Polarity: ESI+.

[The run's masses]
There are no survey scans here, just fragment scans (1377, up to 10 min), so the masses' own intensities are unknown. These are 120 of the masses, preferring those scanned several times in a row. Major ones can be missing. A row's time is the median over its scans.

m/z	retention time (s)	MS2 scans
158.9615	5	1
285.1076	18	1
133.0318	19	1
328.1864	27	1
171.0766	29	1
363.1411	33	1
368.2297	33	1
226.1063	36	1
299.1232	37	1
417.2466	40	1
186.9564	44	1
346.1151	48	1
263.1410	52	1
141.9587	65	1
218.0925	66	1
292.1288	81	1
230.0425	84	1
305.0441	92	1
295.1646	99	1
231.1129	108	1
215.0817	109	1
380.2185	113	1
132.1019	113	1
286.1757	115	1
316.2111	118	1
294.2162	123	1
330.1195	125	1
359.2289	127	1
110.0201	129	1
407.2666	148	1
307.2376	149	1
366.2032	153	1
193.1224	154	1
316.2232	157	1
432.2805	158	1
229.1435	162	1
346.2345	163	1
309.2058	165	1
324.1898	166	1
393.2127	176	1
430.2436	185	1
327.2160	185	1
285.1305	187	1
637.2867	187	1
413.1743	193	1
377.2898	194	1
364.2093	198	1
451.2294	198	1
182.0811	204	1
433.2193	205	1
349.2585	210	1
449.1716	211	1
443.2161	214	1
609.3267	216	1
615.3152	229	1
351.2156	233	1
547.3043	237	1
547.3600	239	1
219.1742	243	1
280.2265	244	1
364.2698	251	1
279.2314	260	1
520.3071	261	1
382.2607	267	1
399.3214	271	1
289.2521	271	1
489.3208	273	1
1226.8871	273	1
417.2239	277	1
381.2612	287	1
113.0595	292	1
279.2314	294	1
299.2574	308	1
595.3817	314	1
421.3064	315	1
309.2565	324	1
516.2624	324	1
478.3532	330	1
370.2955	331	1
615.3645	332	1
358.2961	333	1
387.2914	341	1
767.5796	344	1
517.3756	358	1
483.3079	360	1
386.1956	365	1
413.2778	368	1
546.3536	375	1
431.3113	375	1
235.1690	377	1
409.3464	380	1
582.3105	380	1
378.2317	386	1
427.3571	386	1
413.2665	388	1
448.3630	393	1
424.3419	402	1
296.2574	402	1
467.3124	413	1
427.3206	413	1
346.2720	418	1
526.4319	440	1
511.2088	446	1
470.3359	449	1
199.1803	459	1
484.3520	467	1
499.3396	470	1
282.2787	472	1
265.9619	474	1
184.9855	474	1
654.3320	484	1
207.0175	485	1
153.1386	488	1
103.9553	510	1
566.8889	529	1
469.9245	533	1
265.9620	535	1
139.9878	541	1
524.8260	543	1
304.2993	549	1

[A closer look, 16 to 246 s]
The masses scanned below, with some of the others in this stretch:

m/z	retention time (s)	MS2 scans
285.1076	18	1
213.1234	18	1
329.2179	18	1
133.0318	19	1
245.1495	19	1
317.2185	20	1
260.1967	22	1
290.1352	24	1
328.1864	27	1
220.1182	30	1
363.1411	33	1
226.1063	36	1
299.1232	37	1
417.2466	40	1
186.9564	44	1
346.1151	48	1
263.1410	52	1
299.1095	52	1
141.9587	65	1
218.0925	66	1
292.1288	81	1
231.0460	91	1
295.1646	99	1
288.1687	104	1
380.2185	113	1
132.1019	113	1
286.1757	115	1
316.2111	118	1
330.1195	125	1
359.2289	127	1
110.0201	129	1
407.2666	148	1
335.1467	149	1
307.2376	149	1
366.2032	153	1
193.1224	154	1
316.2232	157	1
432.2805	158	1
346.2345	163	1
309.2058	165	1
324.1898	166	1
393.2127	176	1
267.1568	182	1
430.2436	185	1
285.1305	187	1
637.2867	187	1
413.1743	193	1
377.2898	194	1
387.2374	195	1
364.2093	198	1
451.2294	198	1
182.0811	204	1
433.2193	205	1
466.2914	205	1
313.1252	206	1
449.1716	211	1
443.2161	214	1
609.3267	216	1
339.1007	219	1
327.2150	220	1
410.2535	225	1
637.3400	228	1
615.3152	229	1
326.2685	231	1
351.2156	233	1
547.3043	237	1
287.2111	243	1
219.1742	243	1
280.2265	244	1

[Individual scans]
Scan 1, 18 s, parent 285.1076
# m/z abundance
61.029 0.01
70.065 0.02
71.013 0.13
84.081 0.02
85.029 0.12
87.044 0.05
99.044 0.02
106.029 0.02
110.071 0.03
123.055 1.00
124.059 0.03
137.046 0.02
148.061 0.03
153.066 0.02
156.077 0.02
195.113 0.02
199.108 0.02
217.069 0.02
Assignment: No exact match. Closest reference: Nicotinamide riboside, NC(=O)c1ccc[n+](C2OC(CO)C(O)C2O)c1 ([M]+ 255.0975), shifted by +30.0106 (+CH2O). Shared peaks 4, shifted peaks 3. That gives C12H17N2O6+. The formula is firmer than the structure.
Peak formulas, by exact mass: 61.029 C2H5O2+; 71.013 C3H3O2+; 85.029 C4H5O2+; 87.044 C4H7O2+; 99.044 C5H7O2+; 106.029 C6H4NO+; 123.055 C6H7N2O+; 153.066 C7H9N2O2+

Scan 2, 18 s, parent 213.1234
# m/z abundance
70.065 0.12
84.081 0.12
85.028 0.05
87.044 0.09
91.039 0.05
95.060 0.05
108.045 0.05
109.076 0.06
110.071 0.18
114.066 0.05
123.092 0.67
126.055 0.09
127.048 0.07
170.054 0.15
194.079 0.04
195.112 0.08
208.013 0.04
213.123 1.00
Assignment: The ion is C10H17N2O3+. Estimated probability 0.98.
Peak formulas, by exact mass: 70.065 C4H8N+; 84.081 C5H10N+; 85.028 C4H5O2+; 87.044 C4H7O2+; 91.039 C3H7O3+; 95.060 C5H7N2+; 108.045 C6H6NO+; 109.076 C6H9N2+; 123.092 C7H11N2+; 126.055 C6H8NO2+; 195.112 C10H15N2O2+; 213.123 C10H17N2O3+ precursor
Ranked candidates for C10H16N2O3 [M+H]+: Pro-Pro, O=C(O)C1CCCN1C(=O)C1CCCN1: 0.23; none of these: 0.77

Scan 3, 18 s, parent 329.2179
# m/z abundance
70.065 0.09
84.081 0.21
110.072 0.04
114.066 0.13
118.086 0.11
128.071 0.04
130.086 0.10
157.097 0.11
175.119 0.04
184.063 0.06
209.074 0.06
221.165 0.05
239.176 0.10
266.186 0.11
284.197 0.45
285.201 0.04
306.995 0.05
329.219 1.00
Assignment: The ion is C15H29N4O4+. Estimated probability 0.97.
Peak formulas, by exact mass: 70.065 C4H8N+; 84.081 C5H10N+; 110.072 C5H8N3+; 114.066 C4H8N3O+; 118.086 C5H12NO2+; 128.071 C6H10NO2+; 130.086 C6H12NO2+; 157.097 C7H13N2O2+; 175.119 C6H15N4O2+; 221.165 C13H21N2O+; 239.176 C13H23N2O2+; 266.186 C14H24N3O2+; 284.197 C14H26N3O3+; 329.219 C15H29N4O4+ precursor
Ranked candidates for C15H28N4O4 [M+H]+: NC(CCCCN=CCC=NCCCCC(N)C(=O)O)C(=O)O (in silico): 0.14; NC(CCCCN1C=CN(CCCCC(N)C(=O)O)C1)C(=O)O: 0.09; CC(C=NCCCCC(N)C(=O)O)=NCCCCC(N)C(=O)O (in silico): 0.05; none of these: 0.72

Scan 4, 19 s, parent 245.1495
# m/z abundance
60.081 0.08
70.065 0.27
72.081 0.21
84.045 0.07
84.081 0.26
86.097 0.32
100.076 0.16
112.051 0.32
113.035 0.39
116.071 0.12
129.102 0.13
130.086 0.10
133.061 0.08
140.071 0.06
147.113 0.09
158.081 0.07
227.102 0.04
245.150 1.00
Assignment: The ion is C11H21N2O4+. Estimated probability 0.99. Class: Carboxylic acids and derivatives.
Peak formulas, by exact mass: 60.081 C3H10N+; 70.065 C4H8N+; 72.081 C4H10N+; 84.045 C4H6NO+; 84.081 C5H10N+; 86.097 C5H12N+; 100.076 C5H10NO+; 113.035 C4H5N2O2+; 116.071 C5H10NO2+; 129.102 C6H13N2O+; 130.086 C6H12NO2+; 133.061 C4H9N2O3+; 140.071 C7H10NO2+; 147.113 C6H15N2O2+; 158.081 C7H12NO3+; 245.150 C11H21N2O4+ precursor

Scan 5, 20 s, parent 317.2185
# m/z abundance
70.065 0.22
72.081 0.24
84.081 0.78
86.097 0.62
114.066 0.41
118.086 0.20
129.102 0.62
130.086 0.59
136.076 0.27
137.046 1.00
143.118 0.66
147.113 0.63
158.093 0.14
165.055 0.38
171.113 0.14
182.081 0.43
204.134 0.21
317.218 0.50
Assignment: Likely formula C14H28N4O4 ([M+H]+, ion C14H29N4O4+). Estimated probability 0.99. Class: Polypeptides.
Peak formulas, by exact mass: 70.065 C4H8N+; 72.081 C4H10N+; 84.081 C5H10N+; 86.097 C5H12N+; 114.066 C4H8N3O+; 118.086 C5H12NO2+; 129.102 C6H13N2O+; 130.086 C6H12NO2+; 136.076 C8H10NO+; 137.046 C5H5N4O+; 143.118 C7H15N2O+; 147.113 C6H15N2O2+; 158.093 C6H12N3O2+; 165.055 C9H9O3+; 171.113 C8H15N2O2+; 204.134 C8H18N3O3+; 317.218 C14H29N4O4+ precursor
Ranked candidates for C14H28N4O4 [M+H]+: glycylisoleucyllysine, CCC(C)C(NC(=O)CN)C(=O)NC(CCCCN)C(=O)O: 0.06; leucylglycyllysine, CC(C)CC(N)C(=O)NCC(=O)NC(CCCCN)C(=O)O: 0.03; isoleucylglycyllysine, CCC(C)C(N)C(=O)NCC(=O)NC(CCCCN)C(=O)O: 0.03; none of these: 0.88

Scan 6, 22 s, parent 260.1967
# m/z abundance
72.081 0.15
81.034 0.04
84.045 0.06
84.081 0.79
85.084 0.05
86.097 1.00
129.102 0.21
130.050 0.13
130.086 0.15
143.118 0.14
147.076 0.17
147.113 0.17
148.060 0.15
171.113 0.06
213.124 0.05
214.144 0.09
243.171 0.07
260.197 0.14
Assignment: Likely formula C12H25N3O3 ([M+H]+, ion C12H26N3O3+). Estimated probability 0.97. Class: Carboxylic acids and derivatives.
Peak formulas, by exact mass: 72.081 C4H10N+; 84.045 C4H6NO+; 84.081 C5H10N+; 86.097 C5H12N+; 129.102 C6H13N2O+; 130.050 C5H8NO3+; 130.086 C6H12NO2+; 143.118 C7H15N2O+; 147.076 C5H11N2O3+; 147.113 C6H15N2O2+; 171.113 C8H15N2O2+; 214.144 C11H20NO3+; 243.171 C12H23N2O3+; 260.197 C12H26N3O3+ precursor
Ranked candidates for C12H25N3O3 [M+H]+: isoleucyl-lysine, CCC(C)C(N)C(=O)NC(CCCCN)C(=O)O: 0.17; leucyllysine, CC(C)CC(N)C(=O)NC(CCCCN)C(=O)O: 0.10; H-Lys-Leu-OH, CC(C)CC(NC(=O)C(N)CCCCN)C(=O)O: 0.04; Lysyl-Isoleucine, CCC(C)C(NC(=O)C(N)CCCCN)C(=O)O: 0.04; none of these: 0.65

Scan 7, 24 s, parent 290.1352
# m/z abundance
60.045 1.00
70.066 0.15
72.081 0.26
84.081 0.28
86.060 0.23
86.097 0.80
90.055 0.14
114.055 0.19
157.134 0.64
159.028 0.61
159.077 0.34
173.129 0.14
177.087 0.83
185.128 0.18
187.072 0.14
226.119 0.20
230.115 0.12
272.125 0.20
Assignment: Likely formula C11H19N3O6 ([M+H]+, ion C11H20N3O6+). Estimated probability 0.96.
Peak formulas, by exact mass: 60.045 C2H6NO+; 70.066 C4H8N+; 72.081 C4H10N+; 84.081 C5H10N+; 86.060 C4H8NO+; 86.097 C5H12N+; 90.055 C3H8NO2+; 114.055 C5H8NO2+; 157.134 C8H17N2O+; 159.028 C4H5N3O4+•; 159.077 C6H11N2O3+; 173.129 C8H17N2O2+; 177.087 C6H13N2O4+; 185.128 C9H17N2O2+; 187.072 C7H11N2O4+; 226.119 C10H16N3O3+; 272.125 C11H18N3O5+
Ranked candidates for C11H19N3O6 [M+H]+: CC(=O)NC(C)C(=O)NC(CO)C(=O)NC(C)C(=O)O (in silico): 0.22; none of these: 0.78

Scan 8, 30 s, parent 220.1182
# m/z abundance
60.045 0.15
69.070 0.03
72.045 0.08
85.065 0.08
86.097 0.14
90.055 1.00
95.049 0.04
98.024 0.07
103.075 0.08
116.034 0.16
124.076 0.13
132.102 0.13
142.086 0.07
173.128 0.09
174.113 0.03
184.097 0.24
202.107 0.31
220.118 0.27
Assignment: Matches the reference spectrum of pantothenic acid. Formula C9H17NO5, ion [M+H]+, structure OC(C(=O)NCCC(=O)O)C(C)(C)CO. Belongs to Organic oxygen compounds / Organooxygen compounds.
Peak formulas, by exact mass: 69.070 C5H9+; 72.045 C3H6NO+; 85.065 C5H9O+; 86.097 C5H12N+; 90.055 C3H8NO2+; 95.049 C6H7O+; 98.024 C4H4NO2+; 103.075 C5H11O2+ from *C(O)C(C)(C)CO; 116.034 C4H6NO3+ from *C(=O)NCCC(=O)O; 124.076 C7H10NO+; 142.086 C7H12NO2+; 174.113 C8H16NO3+; 184.097 C9H14NO3+; 202.107 C9H16NO4+; 220.118 C9H18NO5+ precursor

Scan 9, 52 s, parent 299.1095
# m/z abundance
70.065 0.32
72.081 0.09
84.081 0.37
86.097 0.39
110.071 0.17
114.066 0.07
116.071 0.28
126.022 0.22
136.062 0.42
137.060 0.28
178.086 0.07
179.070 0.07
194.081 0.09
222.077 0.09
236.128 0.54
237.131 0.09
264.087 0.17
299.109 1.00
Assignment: Best ion formula, uncertain: C10H23N2O4S2+. This ion alone may not settle the call. Estimated probability 0.74.
Peak formulas, by exact mass: 70.065 C4H8N+; 72.081 C4H10N+; 84.081 C5H10N+; 86.097 C5H12N+; 116.071 C5H10NO2+; 126.022 C2H8NO3S+; 137.060 C8H9O2+; 299.109 C10H23N2O4S2+ precursor

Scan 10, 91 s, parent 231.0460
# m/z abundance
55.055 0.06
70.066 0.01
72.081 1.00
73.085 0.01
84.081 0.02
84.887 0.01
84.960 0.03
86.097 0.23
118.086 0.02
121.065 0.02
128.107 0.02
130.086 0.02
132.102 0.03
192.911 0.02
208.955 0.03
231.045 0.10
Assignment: Tentative formulas, best first: C10H13Cl2N2+, score 0.22; C8H12ClN4S+, score 0.18.

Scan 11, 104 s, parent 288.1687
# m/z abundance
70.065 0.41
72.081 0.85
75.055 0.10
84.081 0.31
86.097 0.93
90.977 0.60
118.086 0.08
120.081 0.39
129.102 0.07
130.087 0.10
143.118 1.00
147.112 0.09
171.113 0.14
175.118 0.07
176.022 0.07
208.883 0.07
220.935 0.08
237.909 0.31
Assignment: Low-mass fragments fit 147.112 C6H15N2O2+, 130.087 C6H12NO2+, 120.081 C8H10N+, 118.086 C5H12NO2+, 86.097 C5H12N+, 84.081 C5H10N+, 75.055 C2H7N2O+, 72.081 C4H10N+, 70.065 C4H8N+. Possible markers: 120.081 (phenylalanine immonium), 86.097 (leucine or isoleucine immonium), 84.081 (lysine or pipecolate immonium).

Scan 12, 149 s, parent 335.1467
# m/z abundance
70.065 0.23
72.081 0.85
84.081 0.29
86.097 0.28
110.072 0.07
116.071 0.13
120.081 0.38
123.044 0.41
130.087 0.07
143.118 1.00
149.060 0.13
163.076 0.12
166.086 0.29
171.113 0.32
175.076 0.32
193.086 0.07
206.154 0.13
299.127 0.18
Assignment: Precursor loses 2 H2O to 299.127. Low-mass fragments fit 130.087 C6H12NO2+, 120.081 C8H10N+, 116.071 C5H10NO2+, 86.097 C5H12N+, 84.081 C5H10N+, 72.081 C4H10N+, 70.065 C4H8N+. Possible markers: 120.081 (phenylalanine immonium), 86.097 (leucine or isoleucine immonium), 84.081 (lysine or pipecolate immonium).

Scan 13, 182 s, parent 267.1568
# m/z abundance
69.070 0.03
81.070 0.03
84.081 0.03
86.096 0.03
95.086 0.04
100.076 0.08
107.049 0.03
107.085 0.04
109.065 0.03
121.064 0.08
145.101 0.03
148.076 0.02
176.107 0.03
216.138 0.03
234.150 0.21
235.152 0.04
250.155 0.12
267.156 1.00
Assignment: Low-mass fragments fit 95.086 C7H11+, 86.096 C5H12N+, 84.081 C5H10N+, 81.070 C6H9+, 69.070 C5H9+. Possible markers: 86.096 (leucine or isoleucine immonium), 84.081 (lysine or pipecolate immonium).

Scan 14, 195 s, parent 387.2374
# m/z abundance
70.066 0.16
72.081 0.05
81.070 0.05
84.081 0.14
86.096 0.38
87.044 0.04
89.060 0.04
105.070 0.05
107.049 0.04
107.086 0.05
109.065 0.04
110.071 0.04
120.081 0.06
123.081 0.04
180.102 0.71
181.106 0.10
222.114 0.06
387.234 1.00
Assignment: Low-mass fragments fit 120.081 C8H10N+, 110.071 C5H8N3+, 107.086 C8H11+, 105.070 C8H9+, 89.060 C4H9O2+, 87.044 C4H7O2+, 86.096 C5H12N+, 84.081 C5H10N+, 81.070 C6H9+, 72.081 C4H10N+, 70.066 C4H8N+. Possible markers: 86.096 (leucine or isoleucine immonium), 84.081 (lysine or pipecolate immonium), 70.066 (proline immonium).

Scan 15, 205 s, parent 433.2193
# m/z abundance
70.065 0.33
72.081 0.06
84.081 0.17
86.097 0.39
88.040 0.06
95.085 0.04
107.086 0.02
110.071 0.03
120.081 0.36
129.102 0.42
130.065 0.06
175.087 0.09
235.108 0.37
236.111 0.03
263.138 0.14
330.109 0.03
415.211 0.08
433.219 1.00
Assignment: Tentative formulas, best first: C20H29N6O5+, score 0.40. Precursor loses H2O to 415.211. Low-mass fragments fit 130.065 C9H8N+, 120.081 C8H10N+, 110.071 C5H8N3+, 107.086 C8H11+, 95.085 C7H11+, 88.040 C3H6NO2+, 86.097 C5H12N+, 84.081 C5H10N+, 72.081 C4H10N+, 70.065 C4H8N+. Possible markers: 130.065 (indole methylene), 120.081 (phenylalanine immonium), 86.097 (leucine or isoleucine immonium).

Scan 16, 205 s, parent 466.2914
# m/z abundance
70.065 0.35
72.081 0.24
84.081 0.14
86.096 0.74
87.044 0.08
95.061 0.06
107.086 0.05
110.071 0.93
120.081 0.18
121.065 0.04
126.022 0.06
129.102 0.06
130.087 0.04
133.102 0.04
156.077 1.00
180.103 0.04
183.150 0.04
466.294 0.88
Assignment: Best ion formula, uncertain: C24H40N3O6+. Estimated probability 0.53.
Peak formulas, by exact mass: 70.065 C4H8N+; 72.081 C4H10N+; 84.081 C5H10N+; 86.096 C5H12N+; 87.044 C4H7O2+; 95.061 C5H7N2+; 107.086 C8H11+; 110.071 C5H8N3+; 120.081 C8H10N+; 121.065 C8H9O+; 129.102 C6H13N2O+; 130.087 C6H12NO2+; 133.102 C10H13+; 156.077 C6H10N3O2+; 466.294 C24H40N3O6+ precursor

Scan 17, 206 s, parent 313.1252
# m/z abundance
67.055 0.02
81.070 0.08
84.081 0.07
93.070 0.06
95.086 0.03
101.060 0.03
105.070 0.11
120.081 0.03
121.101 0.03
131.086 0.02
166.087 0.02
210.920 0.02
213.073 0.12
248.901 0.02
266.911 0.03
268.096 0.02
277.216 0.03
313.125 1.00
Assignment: Low-mass fragments fit 131.086 C10H11+, 121.101 C9H13+, 120.081 C8H10N+, 105.070 C8H9+, 101.060 C5H9O2+, 95.086 C7H11+, 93.070 C7H9+, 84.081 C5H10N+, 81.070 C6H9+, 67.055 C5H7+. Possible markers: 120.081 (phenylalanine immonium), 84.081 (lysine or pipecolate immonium).

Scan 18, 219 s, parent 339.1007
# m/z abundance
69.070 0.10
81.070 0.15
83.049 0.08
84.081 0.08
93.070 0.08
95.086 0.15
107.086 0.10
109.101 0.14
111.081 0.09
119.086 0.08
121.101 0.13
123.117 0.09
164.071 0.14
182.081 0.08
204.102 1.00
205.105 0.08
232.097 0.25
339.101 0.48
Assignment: Tentative formulas, best first: C15H19N2O5S+, score 0.36. Low-mass fragments fit 123.117 C9H15+, 121.101 C9H13+, 119.086 C9H11+, 109.101 C8H13+, 107.086 C8H11+, 95.086 C7H11+, 93.070 C7H9+, 84.081 C5H10N+, 83.049 C5H7O+, 81.070 C6H9+, 69.070 C5H9+.

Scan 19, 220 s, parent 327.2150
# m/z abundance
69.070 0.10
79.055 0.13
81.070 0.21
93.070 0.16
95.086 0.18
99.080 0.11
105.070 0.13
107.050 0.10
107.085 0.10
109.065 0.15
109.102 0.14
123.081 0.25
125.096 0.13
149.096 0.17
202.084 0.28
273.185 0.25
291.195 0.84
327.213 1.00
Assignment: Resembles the [M+H-H2O]+ spectrum of FA 18:2;O3 (m/z 311.2217); the precursor differs by +O. (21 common, 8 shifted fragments) That gives C18H31O5+. The link is tentative.
Peak formulas, by exact mass: 69.070 C5H9+; 79.055 C6H7+; 81.070 C6H9+; 93.070 C7H9+; 95.086 C7H11+; 99.080 C6H11O+; 105.070 C8H9+; 107.050 C7H7O+; 107.085 C8H11+; 109.065 C7H9O+; 109.102 C8H13+; 123.081 C8H11O+; 125.096 C8H13O+; 149.096 C10H13O+; 273.185 C18H25O2+; 291.195 C18H27O3+; 327.213 C18H31O5+ precursor

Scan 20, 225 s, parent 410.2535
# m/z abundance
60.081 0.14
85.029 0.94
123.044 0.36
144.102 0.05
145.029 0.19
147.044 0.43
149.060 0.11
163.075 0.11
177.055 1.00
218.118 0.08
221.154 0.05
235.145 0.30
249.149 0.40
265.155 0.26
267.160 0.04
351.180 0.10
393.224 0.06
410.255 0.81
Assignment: Level 3: CAR 15:4;O2 | C22H35NO6 | [M+H]+. Only the carbons, unsaturation and extra oxygens of the chain are known.
Peak formulas, by exact mass: 60.081 C3H10N+; 85.029 C4H5O2+; 123.044 C7H7O2+; 144.102 C7H14NO2+; 145.029 C9H5O2+; 147.044 C9H7O2+; 149.060 C9H9O2+; 163.075 C10H11O2+; 177.055 C10H9O3+; 218.118 C13H16NO2+; 221.154 C14H21O2+; 249.149 C15H21O3+; 351.180 C19H27O6+; 410.255 C22H36NO6+ precursor

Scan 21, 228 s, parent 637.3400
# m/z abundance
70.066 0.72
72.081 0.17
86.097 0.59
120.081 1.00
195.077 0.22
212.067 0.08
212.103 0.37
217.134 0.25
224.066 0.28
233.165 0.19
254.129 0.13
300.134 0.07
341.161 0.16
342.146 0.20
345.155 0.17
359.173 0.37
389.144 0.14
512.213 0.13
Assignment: Low-mass fragments fit 120.081 C8H10N+, 86.097 C5H12N+, 72.081 C4H10N+, 70.066 C4H8N+. Possible markers: 120.081 (phenylalanine immonium), 86.097 (leucine or isoleucine immonium), 70.066 (proline immonium).

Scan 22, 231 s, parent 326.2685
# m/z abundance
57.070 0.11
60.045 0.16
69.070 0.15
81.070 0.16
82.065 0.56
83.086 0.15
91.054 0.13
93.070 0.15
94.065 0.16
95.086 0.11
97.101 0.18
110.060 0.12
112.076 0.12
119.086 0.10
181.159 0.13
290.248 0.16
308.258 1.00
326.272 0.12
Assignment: The ion is C19H36NO3+. Estimated probability 0.99.
Peak formulas, by exact mass: 57.070 C4H9+; 60.045 C2H6NO+; 69.070 C5H9+; 81.070 C6H9+; 82.065 C5H8N+; 83.086 C6H11+; 91.054 C7H7+; 93.070 C7H9+; 94.065 C6H8N+; 95.086 C7H11+; 97.101 C7H13+; 110.060 C6H8NO+; 112.076 C6H10NO+; 119.086 C9H11+; 181.159 C12H21O+; 290.248 C19H32NO+; 308.258 C19H34NO2+; 326.272 C19H36NO3+ precursor

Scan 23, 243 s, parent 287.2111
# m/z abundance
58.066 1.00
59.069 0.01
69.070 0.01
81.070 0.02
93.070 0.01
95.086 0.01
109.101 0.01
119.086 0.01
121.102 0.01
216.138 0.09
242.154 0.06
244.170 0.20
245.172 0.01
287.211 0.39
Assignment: C18H27N2O+ fits the precursor's mass; [M+H]+ of C18H26N2O. Structure not assigned.
Peak formulas, by exact mass: 58.066 C3H8N+; 216.138 C14H18NO+; 242.154 C16H20NO+; 244.170 C16H22NO+; 287.211 C18H27N2O+ precursor

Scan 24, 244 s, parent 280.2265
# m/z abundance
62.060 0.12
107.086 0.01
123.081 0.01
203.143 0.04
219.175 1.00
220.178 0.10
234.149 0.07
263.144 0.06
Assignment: Likely formula C17H29NO2 ([M+H]+, ion C17H30NO2+). Estimated probability 0.96. Class: Benzene and substituted derivatives.
Peak formulas, by exact mass: 62.060 C2H8NO+; 203.143 C14H19O+; 219.175 C15H23O+
Ranked candidates for C17H29NO2 [M+H]+: 2,6-ditert-butyl-4-[(2-hydroxyethylamino)methyl]phenol, CC(C)(C)c1cc(CNCCO)cc(C(C)(C)C)c1O: 0.35; none of these: 0.65

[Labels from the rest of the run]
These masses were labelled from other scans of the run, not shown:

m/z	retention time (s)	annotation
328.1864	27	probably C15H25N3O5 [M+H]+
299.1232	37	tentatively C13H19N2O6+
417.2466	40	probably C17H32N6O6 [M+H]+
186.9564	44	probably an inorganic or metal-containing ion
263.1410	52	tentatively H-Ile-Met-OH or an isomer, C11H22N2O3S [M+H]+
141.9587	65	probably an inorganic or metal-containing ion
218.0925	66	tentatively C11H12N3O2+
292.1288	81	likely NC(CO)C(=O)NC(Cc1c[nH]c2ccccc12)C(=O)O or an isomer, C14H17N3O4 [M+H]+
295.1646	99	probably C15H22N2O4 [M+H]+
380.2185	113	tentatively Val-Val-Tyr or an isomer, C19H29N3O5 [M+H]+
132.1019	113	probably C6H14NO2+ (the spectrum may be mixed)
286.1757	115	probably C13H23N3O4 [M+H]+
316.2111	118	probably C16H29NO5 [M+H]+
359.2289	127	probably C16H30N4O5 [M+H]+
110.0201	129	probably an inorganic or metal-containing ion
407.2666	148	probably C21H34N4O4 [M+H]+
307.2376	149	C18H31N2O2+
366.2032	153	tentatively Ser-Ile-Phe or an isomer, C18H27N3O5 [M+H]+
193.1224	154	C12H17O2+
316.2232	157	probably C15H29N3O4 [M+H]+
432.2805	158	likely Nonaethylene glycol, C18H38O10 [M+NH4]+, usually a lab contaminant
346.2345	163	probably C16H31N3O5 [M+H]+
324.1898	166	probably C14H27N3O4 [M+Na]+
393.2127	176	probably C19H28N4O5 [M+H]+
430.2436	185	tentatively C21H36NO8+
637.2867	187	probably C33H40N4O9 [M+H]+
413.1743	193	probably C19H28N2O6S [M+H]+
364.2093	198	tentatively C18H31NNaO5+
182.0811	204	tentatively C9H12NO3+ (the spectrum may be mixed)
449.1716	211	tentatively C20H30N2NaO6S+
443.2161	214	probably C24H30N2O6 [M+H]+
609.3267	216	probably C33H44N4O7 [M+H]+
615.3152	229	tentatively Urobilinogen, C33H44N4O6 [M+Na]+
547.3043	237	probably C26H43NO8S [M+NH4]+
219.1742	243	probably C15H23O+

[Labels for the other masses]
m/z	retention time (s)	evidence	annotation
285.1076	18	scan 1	C12H17N2O6+
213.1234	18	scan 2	C10H17N2O3+
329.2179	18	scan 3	C15H29N4O4+
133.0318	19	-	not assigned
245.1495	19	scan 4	C11H21N2O4+
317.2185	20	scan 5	probably C14H28N4O4 [M+H]+
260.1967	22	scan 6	probably C12H25N3O3 [M+H]+
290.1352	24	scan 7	probably C11H19N3O6 [M+H]+
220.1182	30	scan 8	putatively pantothenic acid, C9H17NO5 [M+H]+
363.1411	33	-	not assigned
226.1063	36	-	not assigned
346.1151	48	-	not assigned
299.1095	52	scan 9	tentatively C10H23N2O4S2+
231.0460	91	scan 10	not assigned
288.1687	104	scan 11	not assigned
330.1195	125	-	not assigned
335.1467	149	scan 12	not assigned
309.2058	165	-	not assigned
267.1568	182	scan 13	not assigned
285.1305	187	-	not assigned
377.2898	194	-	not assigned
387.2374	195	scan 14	not assigned
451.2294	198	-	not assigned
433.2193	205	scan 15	not assigned
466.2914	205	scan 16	tentatively C24H40N3O6+
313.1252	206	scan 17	not assigned
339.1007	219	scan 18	not assigned
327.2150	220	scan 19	C18H31O5+
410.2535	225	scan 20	CAR 15:4;O2, C22H35NO6 [M+H]+
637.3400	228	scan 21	not assigned
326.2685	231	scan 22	C19H36NO3+
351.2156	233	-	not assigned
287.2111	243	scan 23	probably C18H26N2O [M+H]+
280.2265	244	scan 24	probably C17H29NO2 [M+H]+